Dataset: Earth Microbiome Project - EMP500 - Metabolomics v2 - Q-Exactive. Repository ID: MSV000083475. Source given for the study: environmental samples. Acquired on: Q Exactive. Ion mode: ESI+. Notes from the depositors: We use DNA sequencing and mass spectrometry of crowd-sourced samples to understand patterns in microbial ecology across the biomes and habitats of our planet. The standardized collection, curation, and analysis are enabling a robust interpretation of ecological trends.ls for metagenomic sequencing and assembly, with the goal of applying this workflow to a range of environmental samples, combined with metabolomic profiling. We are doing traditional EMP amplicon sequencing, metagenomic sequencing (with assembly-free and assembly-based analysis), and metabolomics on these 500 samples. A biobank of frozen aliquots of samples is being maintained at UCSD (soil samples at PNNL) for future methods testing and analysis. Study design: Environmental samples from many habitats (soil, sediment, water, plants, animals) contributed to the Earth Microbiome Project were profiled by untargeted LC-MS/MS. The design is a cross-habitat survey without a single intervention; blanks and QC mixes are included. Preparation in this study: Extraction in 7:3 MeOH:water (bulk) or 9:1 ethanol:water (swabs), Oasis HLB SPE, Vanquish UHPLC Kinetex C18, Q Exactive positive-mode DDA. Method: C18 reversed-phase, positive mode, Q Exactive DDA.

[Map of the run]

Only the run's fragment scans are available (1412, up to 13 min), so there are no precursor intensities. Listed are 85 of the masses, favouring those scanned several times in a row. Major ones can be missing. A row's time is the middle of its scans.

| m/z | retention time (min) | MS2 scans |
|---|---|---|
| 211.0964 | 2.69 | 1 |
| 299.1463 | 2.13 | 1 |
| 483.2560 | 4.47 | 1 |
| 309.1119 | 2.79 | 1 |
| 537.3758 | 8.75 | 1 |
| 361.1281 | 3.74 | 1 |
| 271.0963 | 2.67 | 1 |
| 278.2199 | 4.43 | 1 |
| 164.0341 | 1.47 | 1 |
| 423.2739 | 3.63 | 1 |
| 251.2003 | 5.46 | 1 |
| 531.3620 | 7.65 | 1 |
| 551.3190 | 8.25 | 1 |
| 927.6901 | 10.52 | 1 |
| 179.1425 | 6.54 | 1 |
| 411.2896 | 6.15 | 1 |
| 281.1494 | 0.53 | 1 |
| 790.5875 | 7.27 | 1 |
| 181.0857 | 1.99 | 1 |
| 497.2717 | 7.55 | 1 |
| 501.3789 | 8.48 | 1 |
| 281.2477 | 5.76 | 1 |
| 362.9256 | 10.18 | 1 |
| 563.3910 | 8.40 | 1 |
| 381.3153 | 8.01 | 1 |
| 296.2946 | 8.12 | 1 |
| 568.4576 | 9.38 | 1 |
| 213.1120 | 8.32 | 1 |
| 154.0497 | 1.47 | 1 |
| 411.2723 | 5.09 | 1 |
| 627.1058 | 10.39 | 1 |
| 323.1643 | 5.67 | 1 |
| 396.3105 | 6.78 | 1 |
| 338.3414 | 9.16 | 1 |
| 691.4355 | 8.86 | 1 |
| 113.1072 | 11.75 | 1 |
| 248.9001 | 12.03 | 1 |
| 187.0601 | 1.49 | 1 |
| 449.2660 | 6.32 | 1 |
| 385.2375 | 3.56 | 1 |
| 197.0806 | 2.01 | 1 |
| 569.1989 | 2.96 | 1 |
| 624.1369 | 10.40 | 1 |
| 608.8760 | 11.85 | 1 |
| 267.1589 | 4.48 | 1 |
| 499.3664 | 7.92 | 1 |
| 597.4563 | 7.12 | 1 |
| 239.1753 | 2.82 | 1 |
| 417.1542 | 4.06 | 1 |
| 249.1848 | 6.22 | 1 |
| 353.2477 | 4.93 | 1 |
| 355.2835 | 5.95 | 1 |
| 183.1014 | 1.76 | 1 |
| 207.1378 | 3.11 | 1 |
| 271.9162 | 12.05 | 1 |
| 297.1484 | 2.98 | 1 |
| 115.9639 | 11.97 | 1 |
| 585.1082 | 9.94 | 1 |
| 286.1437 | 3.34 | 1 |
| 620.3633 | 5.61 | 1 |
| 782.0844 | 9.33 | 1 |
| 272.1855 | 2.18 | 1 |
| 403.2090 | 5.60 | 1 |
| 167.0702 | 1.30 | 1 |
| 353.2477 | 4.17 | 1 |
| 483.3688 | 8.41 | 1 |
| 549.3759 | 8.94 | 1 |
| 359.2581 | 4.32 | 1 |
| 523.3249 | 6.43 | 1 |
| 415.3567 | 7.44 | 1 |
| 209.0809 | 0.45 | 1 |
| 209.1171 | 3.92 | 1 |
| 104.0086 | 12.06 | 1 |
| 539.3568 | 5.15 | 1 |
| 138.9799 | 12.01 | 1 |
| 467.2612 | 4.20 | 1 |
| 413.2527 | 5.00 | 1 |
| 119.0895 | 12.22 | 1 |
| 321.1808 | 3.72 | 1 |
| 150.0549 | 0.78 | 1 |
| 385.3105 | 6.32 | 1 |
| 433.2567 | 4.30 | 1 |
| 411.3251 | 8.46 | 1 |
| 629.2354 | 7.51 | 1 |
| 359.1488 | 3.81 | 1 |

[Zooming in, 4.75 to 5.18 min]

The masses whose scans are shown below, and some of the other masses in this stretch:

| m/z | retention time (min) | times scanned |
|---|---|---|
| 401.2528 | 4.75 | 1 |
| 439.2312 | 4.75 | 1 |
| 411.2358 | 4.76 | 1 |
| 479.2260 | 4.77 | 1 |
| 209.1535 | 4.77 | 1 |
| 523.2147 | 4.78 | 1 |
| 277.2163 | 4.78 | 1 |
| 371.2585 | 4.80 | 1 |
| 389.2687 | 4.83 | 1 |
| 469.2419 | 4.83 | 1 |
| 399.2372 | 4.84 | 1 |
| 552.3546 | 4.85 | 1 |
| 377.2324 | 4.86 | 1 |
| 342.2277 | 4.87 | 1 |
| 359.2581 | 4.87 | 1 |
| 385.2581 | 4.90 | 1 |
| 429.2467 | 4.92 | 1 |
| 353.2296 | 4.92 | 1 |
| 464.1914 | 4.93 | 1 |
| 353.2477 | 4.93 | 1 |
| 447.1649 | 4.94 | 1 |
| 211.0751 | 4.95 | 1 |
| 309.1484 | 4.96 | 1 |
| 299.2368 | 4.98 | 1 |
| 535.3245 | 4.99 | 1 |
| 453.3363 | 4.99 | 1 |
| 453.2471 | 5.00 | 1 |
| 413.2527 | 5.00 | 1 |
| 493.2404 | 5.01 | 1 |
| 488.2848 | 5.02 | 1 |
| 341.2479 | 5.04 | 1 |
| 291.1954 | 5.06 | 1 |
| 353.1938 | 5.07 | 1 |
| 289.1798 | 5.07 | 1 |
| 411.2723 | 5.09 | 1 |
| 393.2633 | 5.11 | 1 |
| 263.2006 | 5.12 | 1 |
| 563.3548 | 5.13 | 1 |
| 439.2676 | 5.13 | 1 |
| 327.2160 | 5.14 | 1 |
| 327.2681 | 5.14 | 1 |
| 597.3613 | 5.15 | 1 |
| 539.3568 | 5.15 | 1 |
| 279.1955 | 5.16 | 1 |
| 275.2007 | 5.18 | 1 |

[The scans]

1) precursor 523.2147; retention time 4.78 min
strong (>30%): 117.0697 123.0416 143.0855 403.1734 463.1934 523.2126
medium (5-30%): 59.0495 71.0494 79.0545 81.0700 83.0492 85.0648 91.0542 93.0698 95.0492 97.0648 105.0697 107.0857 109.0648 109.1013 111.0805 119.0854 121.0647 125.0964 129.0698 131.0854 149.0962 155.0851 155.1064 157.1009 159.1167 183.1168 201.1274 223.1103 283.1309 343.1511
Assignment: C24H36NaO11+; most likely C24H36O11 as [M+Na]+. No structure assigned.
Assigned peaks: 59.0495 C3H7O+; 71.0494 C4H7O+; 79.0545 C6H7+; 81.0700 C6H9+; 83.0492 C5H7O+; 85.0648 C5H9O+; 91.0542 C7H7+; 93.0698 C7H9+; 95.0492 C6H7O+; 97.0648 C6H9O+; 105.0697 C8H9+; 107.0857 C8H11+; 109.0648 C7H9O+; 109.1013 C8H13+; 111.0805 C7H11O+; 117.0697 C9H9+; 119.0854 C9H11+; 121.0647 C8H9O+; 123.0416 C5H8NaO2+; 125.0964 C8H13O+; 129.0698 C10H9+; 131.0854 C10H11+; 143.0855 C11H11+; 149.0962 C10H13O+; 155.0851 C12H11+; 155.1064 C9H15O2+; 157.1009 C12H13+; 159.1167 C12H15+; 183.1168 C14H15+; 201.1274 C14H17O+; 283.1309 C16H20NaO3+; 343.1511 C18H24NaO5+ (C6H12O6 lost); 403.1734 C20H28NaO7+ (C4H8O4 lost); 463.1934 C22H32NaO9+ (C2H4O2 lost); 523.2126 C24H36NaO11+ precursor

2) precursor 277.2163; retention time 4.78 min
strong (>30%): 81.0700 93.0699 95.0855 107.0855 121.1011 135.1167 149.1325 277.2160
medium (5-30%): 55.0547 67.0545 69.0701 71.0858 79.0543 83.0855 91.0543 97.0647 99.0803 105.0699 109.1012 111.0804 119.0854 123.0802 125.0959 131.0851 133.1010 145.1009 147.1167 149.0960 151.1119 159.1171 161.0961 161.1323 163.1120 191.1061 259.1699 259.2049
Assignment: The ion is C18H29O2+.
Assigned peaks: 55.0547 C4H7+; 67.0545 C5H7+; 69.0701 C5H9+; 71.0858 C5H11+; 79.0543 C6H7+ (C12H22O2 lost); 81.0700 C6H9+ (C12H20O2 lost); 83.0855 C6H11+ (C12H18O2 lost); 91.0543 C7H7+ (C11H22O2 lost); 93.0699 C7H9+ (C11H20O2 lost); 95.0855 C7H11+ (C11H18O2 lost); 97.0647 C6H9O+ (C12H20O lost); 99.0803 C6H11O+ (C12H18O lost); 105.0699 C8H9+ (C10H20O2 lost); 107.0855 C8H11+ (C10H18O2 lost); 109.1012 C8H13+ (C10H16O2 lost); 111.0804 C7H11O+ (C11H18O lost); 119.0854 C9H11+ (C9H18O2 lost); 123.0802 C8H11O+ (C10H18O lost); 125.0959 C8H13O+ (C10H16O lost); 131.0851 C10H11+ (C8H18O2 lost); 135.1167 C10H15+ (C8H14O2 lost); 145.1009 C11H13+ (C7H16O2 lost); 147.1167 C11H15+ (C7H14O2 lost); 149.0960 C10H13O+ (C8H16O lost); 149.1325 C11H17+ (C7H12O2 lost); 151.1119 C10H15O+ (C8H14O lost); 159.1171 C12H15+ (C6H14O2 lost); 161.0961 C11H13O+ (C7H16O lost); 161.1323 C12H17+ (C6H12O2 lost); 163.1120 C11H15O+ (C7H14O lost); 191.1061 C12H15O2+ (C6H14 lost); 259.2049 C18H27O+ (H2O lost); 277.2160 C18H29O2+ precursor

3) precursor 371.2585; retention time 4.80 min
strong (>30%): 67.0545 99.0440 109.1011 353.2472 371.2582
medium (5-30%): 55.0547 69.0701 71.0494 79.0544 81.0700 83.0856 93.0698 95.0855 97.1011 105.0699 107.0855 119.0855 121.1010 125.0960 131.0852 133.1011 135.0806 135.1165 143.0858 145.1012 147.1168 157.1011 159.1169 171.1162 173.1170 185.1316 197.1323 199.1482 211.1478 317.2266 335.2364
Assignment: Ion formula probably C24H35O3+.
Assigned peaks: 55.0547 C4H7+; 67.0545 C5H7+; 69.0701 C5H9+; 71.0494 C4H7O+; 79.0544 C6H7+; 81.0700 C6H9+; 83.0856 C6H11+; 93.0698 C7H9+; 95.0855 C7H11+; 97.1011 C7H13+; 99.0440 C5H7O2+; 105.0699 C8H9+; 107.0855 C8H11+; 109.1011 C8H13+; 119.0855 C9H11+; 125.0960 C8H13O+; 131.0852 C10H11+; 135.0806 C9H11O+; 135.1165 C10H15+; 143.0858 C11H11+; 145.1012 C11H13+; 147.1168 C11H15+; 157.1011 C12H13+; 159.1169 C12H15+; 171.1162 C13H15+; 173.1170 C9H17O3+ (C15H18 lost); 185.1316 C14H17+ (C10H18O3 lost); 197.1323 C15H17+ (C9H18O3 lost); 199.1482 C15H19+ (C9H16O3 lost); 211.1478 C16H19+ (C8H16O3 lost); 317.2266 C24H29+ (3 H2O lost); 335.2364 C24H31O+ (2 H2O lost); 353.2472 C24H33O2+ (H2O lost); 371.2582 C24H35O3+ precursor

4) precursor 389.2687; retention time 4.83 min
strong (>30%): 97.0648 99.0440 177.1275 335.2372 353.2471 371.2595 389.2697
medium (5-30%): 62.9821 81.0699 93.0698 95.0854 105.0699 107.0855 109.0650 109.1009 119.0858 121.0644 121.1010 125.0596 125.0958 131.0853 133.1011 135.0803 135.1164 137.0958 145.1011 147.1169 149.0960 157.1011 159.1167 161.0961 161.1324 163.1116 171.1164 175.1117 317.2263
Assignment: The ion is C24H37O4+.
Assigned peaks: 81.0699 C6H9+; 93.0698 C7H9+; 95.0854 C7H11+; 97.0648 C6H9O+; 99.0440 C5H7O2+; 105.0699 C8H9+; 107.0855 C8H11+; 109.0650 C7H9O+; 109.1009 C8H13+; 119.0858 C9H11+; 121.0644 C8H9O+; 125.0596 C7H9O2+; 125.0958 C8H13O+; 131.0853 C10H11+; 135.0803 C9H11O+; 135.1164 C10H15+; 137.0958 C9H13O+; 145.1011 C11H13+; 147.1169 C11H15+; 149.0960 C10H13O+; 157.1011 C12H13+; 159.1167 C12H15+; 161.0961 C11H13O+; 161.1324 C12H17+; 163.1116 C11H15O+; 171.1164 C13H15+; 175.1117 C12H15O+; 177.1275 C12H17O+; 317.2263 C24H29+; 335.2372 C24H31O+ (3 H2O lost); 353.2471 C24H33O2+ (2 H2O lost); 389.2697 C24H37O4+ precursor

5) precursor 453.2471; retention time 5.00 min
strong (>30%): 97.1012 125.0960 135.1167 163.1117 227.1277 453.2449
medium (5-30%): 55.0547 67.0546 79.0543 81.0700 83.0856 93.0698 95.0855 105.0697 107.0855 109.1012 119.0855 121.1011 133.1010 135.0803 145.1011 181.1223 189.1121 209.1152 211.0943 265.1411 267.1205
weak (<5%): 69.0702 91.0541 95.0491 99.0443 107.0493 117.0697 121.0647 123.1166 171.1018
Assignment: The ion at 227.1277 would be the monomer if this is a proton-bound dimer. Formula candidates: C24H37O8+, score 0.18. By mass alone: 163.1117 C11H15O+, 145.1011 C11H13+, 135.1167 C10H15+, 135.0803 C9H11O+, 125.0960 C8H13O+, 119.0855 C9H11+, 109.1012 C8H13+, 107.0855 C8H11+, 105.0697 C8H9+, 97.1012 C7H13+, 95.0855 C7H11+, 93.0698 C7H9+, 83.0856 C6H11+, 81.0700 C6H9+, 79.0543 C6H7+, 67.0546 C5H7+.

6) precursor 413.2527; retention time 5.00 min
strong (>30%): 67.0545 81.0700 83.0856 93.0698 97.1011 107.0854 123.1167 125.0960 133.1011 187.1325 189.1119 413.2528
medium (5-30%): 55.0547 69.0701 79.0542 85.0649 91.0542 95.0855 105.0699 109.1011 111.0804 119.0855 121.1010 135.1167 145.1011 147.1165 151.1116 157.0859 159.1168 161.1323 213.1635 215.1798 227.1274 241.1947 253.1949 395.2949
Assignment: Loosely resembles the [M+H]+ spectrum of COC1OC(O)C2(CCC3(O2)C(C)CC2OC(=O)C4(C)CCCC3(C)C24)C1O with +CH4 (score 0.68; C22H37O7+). Formula candidates: C22H37O7+, score 0.78. If C22H37O7+: fragments: 253.1949 C19H25+, 227.1274 C12H19O4+, 215.1798 C16H23+, 213.1635 C16H21+, 189.1119 C9H17O4+, 187.1325 C10H19O3+, 161.1323 C12H17+, 159.1168 C12H15+, 157.0859 C8H13O3+, 151.1116 C10H15O+, 147.1165 C11H15+, 145.1011 C11H13+, 135.1167 C10H15+, 125.0960 C8H13O+, 123.1167 C9H15+, 119.0855 C9H11+, 111.0804 C7H11O+, 109.1011 C8H13+, 107.0854 C8H11+, 105.0699 C8H9+, 97.1011 C7H13+, 95.0855 C7H11+, 93.0698 C7H9+, 91.0542 C7H7+, 85.0649 C5H9O+, 83.0856 C6H11+, 81.0700 C6H9+, 79.0542 C6H7+, 69.0701 C5H9+, 67.0545 C5H7+, 55.0547 C4H7+.

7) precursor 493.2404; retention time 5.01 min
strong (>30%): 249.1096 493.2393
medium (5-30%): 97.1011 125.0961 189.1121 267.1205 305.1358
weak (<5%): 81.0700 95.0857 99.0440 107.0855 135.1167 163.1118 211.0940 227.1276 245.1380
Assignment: C24H38NaO9+; most likely C24H38O9 as [M+Na]+. No structure assigned.
Assigned peaks: 97.1011 C7H13+; 107.0855 C8H11+; 125.0961 C8H13O+; 163.1118 C11H15O+; 189.1121 C9H17O4+; 211.0940 C9H16NaO4+; 227.1276 C12H19O4+; 245.1380 C12H21O5+; 249.1096 C12H18NaO4+; 267.1205 C12H20NaO5+; 305.1358 C15H22NaO5+ (C9H16O4 lost); 493.2393 C24H38NaO9+ precursor

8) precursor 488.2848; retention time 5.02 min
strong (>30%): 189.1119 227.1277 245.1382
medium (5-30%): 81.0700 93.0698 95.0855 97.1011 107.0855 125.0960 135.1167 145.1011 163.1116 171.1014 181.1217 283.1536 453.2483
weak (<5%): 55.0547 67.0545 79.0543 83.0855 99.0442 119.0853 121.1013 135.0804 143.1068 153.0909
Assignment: Comes out with scan 7, and together they fit one molecule, C24H38O9, as [M+Na]+ there and [M+NH4]+ here. From this scan alone: Formula candidates: C24H42NO9+, score 0.85. The first would be C24H38O9 as [M+NH4]+. If C24H42NO9+: assigned product ions: 453.2483 C24H37O8+, 283.1536 C15H23O5+, 245.1382 C12H21O5+, 227.1277 C12H19O4+, 189.1119 C9H17O4+, 181.1217 C11H17O2+, 171.1014 C9H15O3+, 163.1116 C11H15O+, 145.1011 C11H13+, 135.1167 C10H15+, 135.0804 C9H11O+, 125.0960 C8H13O+, 107.0855 C8H11+, 97.1011 C7H13+, 95.0855 C7H11+, 93.0698 C7H9+, 83.0855 C6H11+, 81.0700 C6H9+. Losses from the precursor: H2O + NH3 to 453.2483.

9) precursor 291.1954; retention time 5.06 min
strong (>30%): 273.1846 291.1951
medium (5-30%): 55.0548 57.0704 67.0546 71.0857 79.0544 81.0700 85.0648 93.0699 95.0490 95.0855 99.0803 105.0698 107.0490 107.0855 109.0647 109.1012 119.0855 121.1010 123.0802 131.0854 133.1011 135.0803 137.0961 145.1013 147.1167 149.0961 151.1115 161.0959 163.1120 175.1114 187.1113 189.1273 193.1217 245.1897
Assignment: A weak lead: FA 18:4;O2, C18H28O4, [M+H-H2O]+.
Assigned peaks: 55.0548 C4H7+; 57.0704 C4H9+; 67.0546 C5H7+; 71.0857 C5H11+; 79.0544 C6H7+; 81.0700 C6H9+; 85.0648 C5H9O+; 93.0699 C7H9+ (C11H18O3 lost); 95.0490 C6H7O+ (C12H20O2 lost); 95.0855 C7H11+ (C11H16O3 lost); 99.0803 C6H11O+ (C12H16O2 lost); 105.0698 C8H9+ (C10H18O3 lost); 107.0490 C7H7O+ (C11H20O2 lost); 107.0855 C8H11+ (C10H16O3 lost); 109.0647 C7H9O+ (C11H18O2 lost); 109.1012 C8H13+ (C10H14O3 lost); 119.0855 C9H11+ (C9H16O3 lost); 123.0802 C8H11O+ (C10H16O2 lost); 131.0854 C10H11+ (C8H16O3 lost); 135.0803 C9H11O+ (C9H16O2 lost); 137.0961 C9H13O+ (C9H14O2 lost); 145.1013 C11H13+ (C7H14O3 lost); 147.1167 C11H15+ (C7H12O3 lost); 149.0961 C10H13O+ (C8H14O2 lost); 151.1115 C10H15O+ (C8H12O2 lost); 161.0959 C11H13O+ (C7H14O2 lost); 163.1120 C11H15O+ (C7H12O2 lost); 175.1114 C12H15O+ (C6H12O2 lost); 187.1113 C13H15O+ (C5H12O2 lost); 189.1273 C13H17O+ (C5H10O2 lost); 193.1217 C12H17O2+ (C6H10O lost); 245.1897 C17H25O+ (CH2O2 lost); 273.1846 C18H25O2+ (H2O lost); 291.1951 C18H27O3+ precursor

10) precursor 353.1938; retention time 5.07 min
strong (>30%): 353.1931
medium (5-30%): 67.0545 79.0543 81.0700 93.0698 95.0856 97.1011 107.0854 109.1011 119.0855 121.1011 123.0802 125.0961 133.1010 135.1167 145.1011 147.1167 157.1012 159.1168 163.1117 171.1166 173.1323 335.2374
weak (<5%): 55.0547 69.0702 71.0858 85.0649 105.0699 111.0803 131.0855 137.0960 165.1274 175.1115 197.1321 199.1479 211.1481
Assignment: By mass alone: 173.1323 C13H17+, 171.1166 C13H15+, 165.1274 C11H17O+, 163.1117 C11H15O+, 159.1168 C12H15+, 157.1012 C12H13+, 147.1167 C11H15+, 145.1011 C11H13+, 137.0960 C9H13O+, 135.1167 C10H15+, 131.0855 C10H11+, 125.0961 C8H13O+, 123.0802 C8H11O+, 119.0855 C9H11+, 111.0803 C7H11O+, 109.1011 C8H13+, 107.0854 C8H11+, 105.0699 C8H9+, 97.1011 C7H13+, 95.0856 C7H11+, 93.0698 C7H9+, 85.0649 C5H9O+, 81.0700 C6H9+, 79.0543 C6H7+, 71.0858 C5H11+, 69.0702 C5H9+, 67.0545 C5H7+.

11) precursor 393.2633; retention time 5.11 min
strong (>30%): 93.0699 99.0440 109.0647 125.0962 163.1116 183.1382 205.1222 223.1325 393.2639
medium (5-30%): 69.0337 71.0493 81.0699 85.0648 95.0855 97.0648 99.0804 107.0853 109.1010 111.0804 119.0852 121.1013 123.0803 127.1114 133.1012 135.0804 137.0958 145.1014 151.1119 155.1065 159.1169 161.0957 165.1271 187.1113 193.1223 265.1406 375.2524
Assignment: The ion is C23H37O5+. This scan alone may not settle the call.
Assigned peaks: 69.0337 C4H5O+; 71.0493 C4H7O+; 81.0699 C6H9+; 85.0648 C5H9O+; 93.0699 C7H9+; 95.0855 C7H11+; 97.0648 C6H9O+; 99.0440 C5H7O2+; 99.0804 C6H11O+; 107.0853 C8H11+; 109.0647 C7H9O+; 109.1010 C8H13+; 111.0804 C7H11O+; 119.0852 C9H11+; 123.0803 C8H11O+; 125.0962 C8H13O+; 127.1114 C8H15O+; 135.0804 C9H11O+; 137.0958 C9H13O+; 145.1014 C11H13+; 151.1119 C10H15O+; 155.1065 C9H15O2+; 159.1169 C12H15+; 161.0957 C11H13O+; 163.1116 C11H15O+; 165.1271 C11H17O+; 183.1382 C11H19O2+; 187.1113 C13H15O+; 193.1223 C12H17O2+; 205.1222 C13H17O2+ (C10H20O3 lost); 223.1325 C13H19O3+ (C10H18O2 lost); 375.2524 C23H35O4+ (H2O lost); 393.2639 C23H37O5+ precursor

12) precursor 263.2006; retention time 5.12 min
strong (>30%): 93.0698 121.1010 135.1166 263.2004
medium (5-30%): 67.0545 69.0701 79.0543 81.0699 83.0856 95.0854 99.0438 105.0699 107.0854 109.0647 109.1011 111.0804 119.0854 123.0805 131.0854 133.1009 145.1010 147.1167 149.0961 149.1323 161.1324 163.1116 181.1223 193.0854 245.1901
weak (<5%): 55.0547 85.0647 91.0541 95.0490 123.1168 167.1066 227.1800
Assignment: A weak lead: FA 17:3;O, C17H28O3, [M+H-H2O]+.
Assigned peaks: 55.0547 C4H7+; 67.0545 C5H7+ (C12H20O2 lost); 69.0701 C5H9+ (C12H18O2 lost); 79.0543 C6H7+ (C11H20O2 lost); 81.0699 C6H9+ (C11H18O2 lost); 83.0856 C6H11+ (C11H16O2 lost); 85.0647 C5H9O+ (C12H18O lost); 91.0541 C7H7+ (C10H20O2 lost); 93.0698 C7H9+ (C10H18O2 lost); 95.0490 C6H7O+ (C11H20O lost); 95.0854 C7H11+ (C10H16O2 lost); 99.0438 C5H7O2+ (C12H20 lost); 105.0699 C8H9+ (C9H18O2 lost); 107.0854 C8H11+ (C9H16O2 lost); 109.0647 C7H9O+ (C10H18O lost); 109.1011 C8H13+ (C9H14O2 lost); 111.0804 C7H11O+ (C10H16O lost); 119.0854 C9H11+ (C8H16O2 lost); 123.0805 C8H11O+ (C9H16O lost); 123.1168 C9H15+ (C8H12O2 lost); 131.0854 C10H11+ (C7H16O2 lost); 135.1166 C10H15+ (C7H12O2 lost); 145.1010 C11H13+ (C6H14O2 lost); 147.1167 C11H15+ (C6H12O2 lost); 149.0961 C10H13O+ (C7H14O lost); 149.1323 C11H17+ (C6H10O2 lost); 161.1324 C12H17+ (C5H10O2 lost); 163.1116 C11H15O+ (C6H12O lost); 167.1066 C10H15O2+ (C7H12 lost); 181.1223 C11H17O2+ (C6H10 lost); 227.1800 C17H23+ (2 H2O lost); 245.1901 C17H25O+ (H2O lost); 263.2004 C17H27O2+ precursor

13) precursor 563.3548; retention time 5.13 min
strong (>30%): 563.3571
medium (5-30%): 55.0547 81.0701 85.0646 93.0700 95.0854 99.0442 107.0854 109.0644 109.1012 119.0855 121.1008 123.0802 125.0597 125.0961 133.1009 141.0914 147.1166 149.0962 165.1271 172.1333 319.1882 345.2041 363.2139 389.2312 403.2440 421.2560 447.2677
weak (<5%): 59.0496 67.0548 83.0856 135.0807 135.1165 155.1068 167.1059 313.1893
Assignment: Ion formula probably C30H52NaO8+.
Assigned peaks: 55.0547 C4H7+; 59.0496 C3H7O+; 67.0548 C5H7+; 81.0701 C6H9+; 83.0856 C6H11+; 85.0646 C5H9O+; 93.0700 C7H9+; 95.0854 C7H11+; 99.0442 C5H7O2+; 107.0854 C8H11+; 109.0644 C7H9O+; 109.1012 C8H13+; 119.0855 C9H11+; 123.0802 C8H11O+; 125.0597 C7H9O2+; 125.0961 C8H13O+; 135.0807 C9H11O+; 135.1165 C10H15+; 141.0914 C8H13O2+; 147.1166 C11H15+; 149.0962 C10H13O+; 155.1068 C9H15O2+; 165.1271 C11H17O+; 167.1059 C10H15O2+; 319.1882 C17H28NaO4+; 345.2041 C19H30NaO4+; 363.2139 C19H32NaO5+; 403.2440 C22H36NaO5+ (C8H16O3 lost); 421.2560 C22H38NaO6+ (C8H14O2 lost); 563.3571 C30H52NaO8+ precursor

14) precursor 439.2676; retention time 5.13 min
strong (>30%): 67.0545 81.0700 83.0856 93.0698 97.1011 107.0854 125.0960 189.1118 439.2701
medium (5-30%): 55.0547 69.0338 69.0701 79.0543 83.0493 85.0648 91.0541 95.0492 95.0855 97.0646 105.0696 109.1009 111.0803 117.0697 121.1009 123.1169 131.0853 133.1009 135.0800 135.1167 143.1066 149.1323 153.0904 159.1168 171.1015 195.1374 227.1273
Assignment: Ion formula probably C24H39O7+.
Assigned peaks: 55.0547 C4H7+; 67.0545 C5H7+; 69.0338 C4H5O+; 69.0701 C5H9+; 79.0543 C6H7+; 81.0700 C6H9+; 83.0493 C5H7O+; 83.0856 C6H11+; 85.0648 C5H9O+; 91.0541 C7H7+; 93.0698 C7H9+; 95.0492 C6H7O+; 95.0855 C7H11+; 97.0646 C6H9O+; 97.1011 C7H13+; 105.0696 C8H9+; 107.0854 C8H11+; 109.1009 C8H13+; 111.0803 C7H11O+; 117.0697 C9H9+; 123.1169 C9H15+; 125.0960 C8H13O+; 131.0853 C10H11+; 135.0800 C9H11O+; 135.1167 C10H15+; 143.1066 C8H15O2+; 149.1323 C11H17+; 153.0904 C9H13O2+; 159.1168 C12H15+; 171.1015 C9H15O3+; 189.1118 C9H17O4+; 195.1374 C12H19O2+; 227.1273 C12H19O4+; 439.2701 C24H39O7+ precursor

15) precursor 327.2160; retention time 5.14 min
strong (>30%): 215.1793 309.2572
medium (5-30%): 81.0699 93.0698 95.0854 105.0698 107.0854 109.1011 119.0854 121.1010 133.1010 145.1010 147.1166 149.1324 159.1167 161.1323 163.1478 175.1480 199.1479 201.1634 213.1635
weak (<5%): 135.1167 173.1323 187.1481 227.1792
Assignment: Ion formula probably C18H31O5+.
Assigned peaks: 81.0699 C6H9+; 93.0698 C7H9+; 95.0854 C7H11+; 105.0698 C8H9+; 107.0854 C8H11+; 109.1011 C8H13+; 119.0854 C9H11+; 145.1010 C11H13+; 147.1166 C11H15+ (C7H16O5 lost); 149.1324 C11H17+ (C7H14O5 lost); 159.1167 C12H15+; 161.1323 C12H17+ (C6H14O5 lost); 163.1478 C12H19+ (C6H12O5 lost); 173.1323 C13H17+; 175.1480 C13H19+ (C5H12O5 lost); 199.1479 C15H19+; 201.1634 C15H21+; 213.1635 C16H21+; 215.1793 C16H23+; 227.1792 C17H23+

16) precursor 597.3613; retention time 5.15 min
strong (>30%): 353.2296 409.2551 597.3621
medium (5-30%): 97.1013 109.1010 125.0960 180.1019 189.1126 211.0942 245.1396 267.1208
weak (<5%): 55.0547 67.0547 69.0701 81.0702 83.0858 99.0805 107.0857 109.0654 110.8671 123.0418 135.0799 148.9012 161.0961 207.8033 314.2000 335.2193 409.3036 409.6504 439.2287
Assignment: C30H54NaO10+; most likely C30H54O10 as [M+Na]+. No structure assigned.
Assigned peaks: 55.0547 C4H7+; 67.0547 C5H7+; 69.0701 C5H9+; 81.0702 C6H9+; 83.0858 C6H11+; 97.1013 C7H13+; 99.0805 C6H11O+; 107.0857 C8H11+; 109.0654 C7H9O+; 109.1010 C8H13+; 123.0418 C5H8NaO2+; 125.0960 C8H13O+; 135.0799 C9H11O+; 161.0961 C11H13O+; 189.1126 C9H17O4+; 211.0942 C9H16NaO4+; 267.1208 C12H20NaO5+; 335.2193 C18H32NaO4+; 353.2296 C18H34NaO5+; 409.2551 C21H38NaO6+ (C9H16O4 lost); 439.2287 C21H36NaO8+ (C9H18O2 lost); 597.3621 C30H54NaO10+ precursor

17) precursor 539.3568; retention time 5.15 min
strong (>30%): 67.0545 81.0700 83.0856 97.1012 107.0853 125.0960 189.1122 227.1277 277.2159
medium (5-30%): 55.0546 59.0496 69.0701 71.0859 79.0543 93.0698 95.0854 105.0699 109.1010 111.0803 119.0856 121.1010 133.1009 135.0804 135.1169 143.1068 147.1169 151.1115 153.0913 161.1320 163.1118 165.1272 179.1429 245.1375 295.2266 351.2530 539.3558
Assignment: Ion formula probably C30H51O8+.
Assigned peaks: 55.0546 C4H7+; 59.0496 C3H7O+; 67.0545 C5H7+; 69.0701 C5H9+; 71.0859 C5H11+; 79.0543 C6H7+; 81.0700 C6H9+; 83.0856 C6H11+; 93.0698 C7H9+; 95.0854 C7H11+; 97.1012 C7H13+; 105.0699 C8H9+; 107.0853 C8H11+; 109.1010 C8H13+; 111.0803 C7H11O+; 119.0856 C9H11+; 125.0960 C8H13O+; 135.0804 C9H11O+; 135.1169 C10H15+; 143.1068 C8H15O2+; 147.1169 C11H15+; 151.1115 C10H15O+; 153.0913 C9H13O2+; 161.1320 C12H17+; 163.1118 C11H15O+; 165.1272 C11H17O+; 179.1429 C12H19O+; 189.1122 C9H17O4+; 227.1277 C12H19O4+; 245.1375 C12H21O5+; 277.2159 C18H29O2+; 295.2266 C18H31O3+; 351.2530 C21H35O4+ (C9H16O4 lost); 539.3558 C30H51O8+ precursor

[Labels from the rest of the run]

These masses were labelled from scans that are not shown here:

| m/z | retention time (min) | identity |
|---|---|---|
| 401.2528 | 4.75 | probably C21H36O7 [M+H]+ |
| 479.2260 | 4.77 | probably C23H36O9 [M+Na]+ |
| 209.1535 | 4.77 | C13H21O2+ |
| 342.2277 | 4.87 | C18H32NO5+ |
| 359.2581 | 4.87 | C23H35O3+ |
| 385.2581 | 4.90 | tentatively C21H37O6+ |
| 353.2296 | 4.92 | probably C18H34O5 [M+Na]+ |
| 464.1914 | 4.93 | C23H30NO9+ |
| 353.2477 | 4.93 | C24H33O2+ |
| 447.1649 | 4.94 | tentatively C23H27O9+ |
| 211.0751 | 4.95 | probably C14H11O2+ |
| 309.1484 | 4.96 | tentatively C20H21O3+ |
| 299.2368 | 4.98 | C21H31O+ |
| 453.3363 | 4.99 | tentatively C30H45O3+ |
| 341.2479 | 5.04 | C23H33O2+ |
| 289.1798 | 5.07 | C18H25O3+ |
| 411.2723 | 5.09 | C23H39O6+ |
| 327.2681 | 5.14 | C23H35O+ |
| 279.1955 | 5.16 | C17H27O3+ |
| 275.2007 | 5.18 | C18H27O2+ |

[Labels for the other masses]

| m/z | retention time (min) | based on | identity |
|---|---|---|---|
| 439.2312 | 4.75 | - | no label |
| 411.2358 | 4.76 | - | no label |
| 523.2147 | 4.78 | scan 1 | probably C24H36O11 [M+Na]+ |
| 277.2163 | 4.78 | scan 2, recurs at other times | C18H29O2+ (perhaps background, or a peak's tail) |
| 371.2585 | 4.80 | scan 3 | tentatively C24H35O3+ |
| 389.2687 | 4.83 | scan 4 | C24H37O4+ |
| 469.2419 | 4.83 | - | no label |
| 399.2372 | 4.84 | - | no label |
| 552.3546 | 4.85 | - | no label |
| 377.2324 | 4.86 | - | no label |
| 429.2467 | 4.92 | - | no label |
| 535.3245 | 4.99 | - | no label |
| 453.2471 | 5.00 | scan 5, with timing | probably [M+H-H2O]+ of the molecule that gives 493.2404 (C24H38O9) |
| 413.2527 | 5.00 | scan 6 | no label |
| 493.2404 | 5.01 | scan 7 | probably C24H38O9 [M+Na]+ |
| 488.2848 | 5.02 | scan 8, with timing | probably [M+NH4]+ of the molecule that gives 493.2404 (C24H38O9) |
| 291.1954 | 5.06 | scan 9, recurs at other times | tentatively FA 18:4;O2, C18H28O4 [M+H-H2O]+ (perhaps background, or a peak's tail) |
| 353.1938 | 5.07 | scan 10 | no label |
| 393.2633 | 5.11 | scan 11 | probably C23H37O5+ |
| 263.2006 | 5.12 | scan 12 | tentatively FA 17:3;O, C17H28O3 [M+H-H2O]+ |
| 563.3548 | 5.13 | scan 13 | tentatively C30H52NaO8+ |
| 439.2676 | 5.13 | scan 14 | tentatively C24H39O7+ |
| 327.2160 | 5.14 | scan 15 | tentatively C18H31O5+ |
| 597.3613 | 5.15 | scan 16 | probably C30H54O10 [M+Na]+ |
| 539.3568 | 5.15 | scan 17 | tentatively C30H51O8+ |

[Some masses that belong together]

- At 5.01 min, 3 masses probably come from one molecule, C24H38O9: 493.2404 [M+Na]+, 488.2848 [M+NH4]+ and 453.2471 [M+H-H2O]+.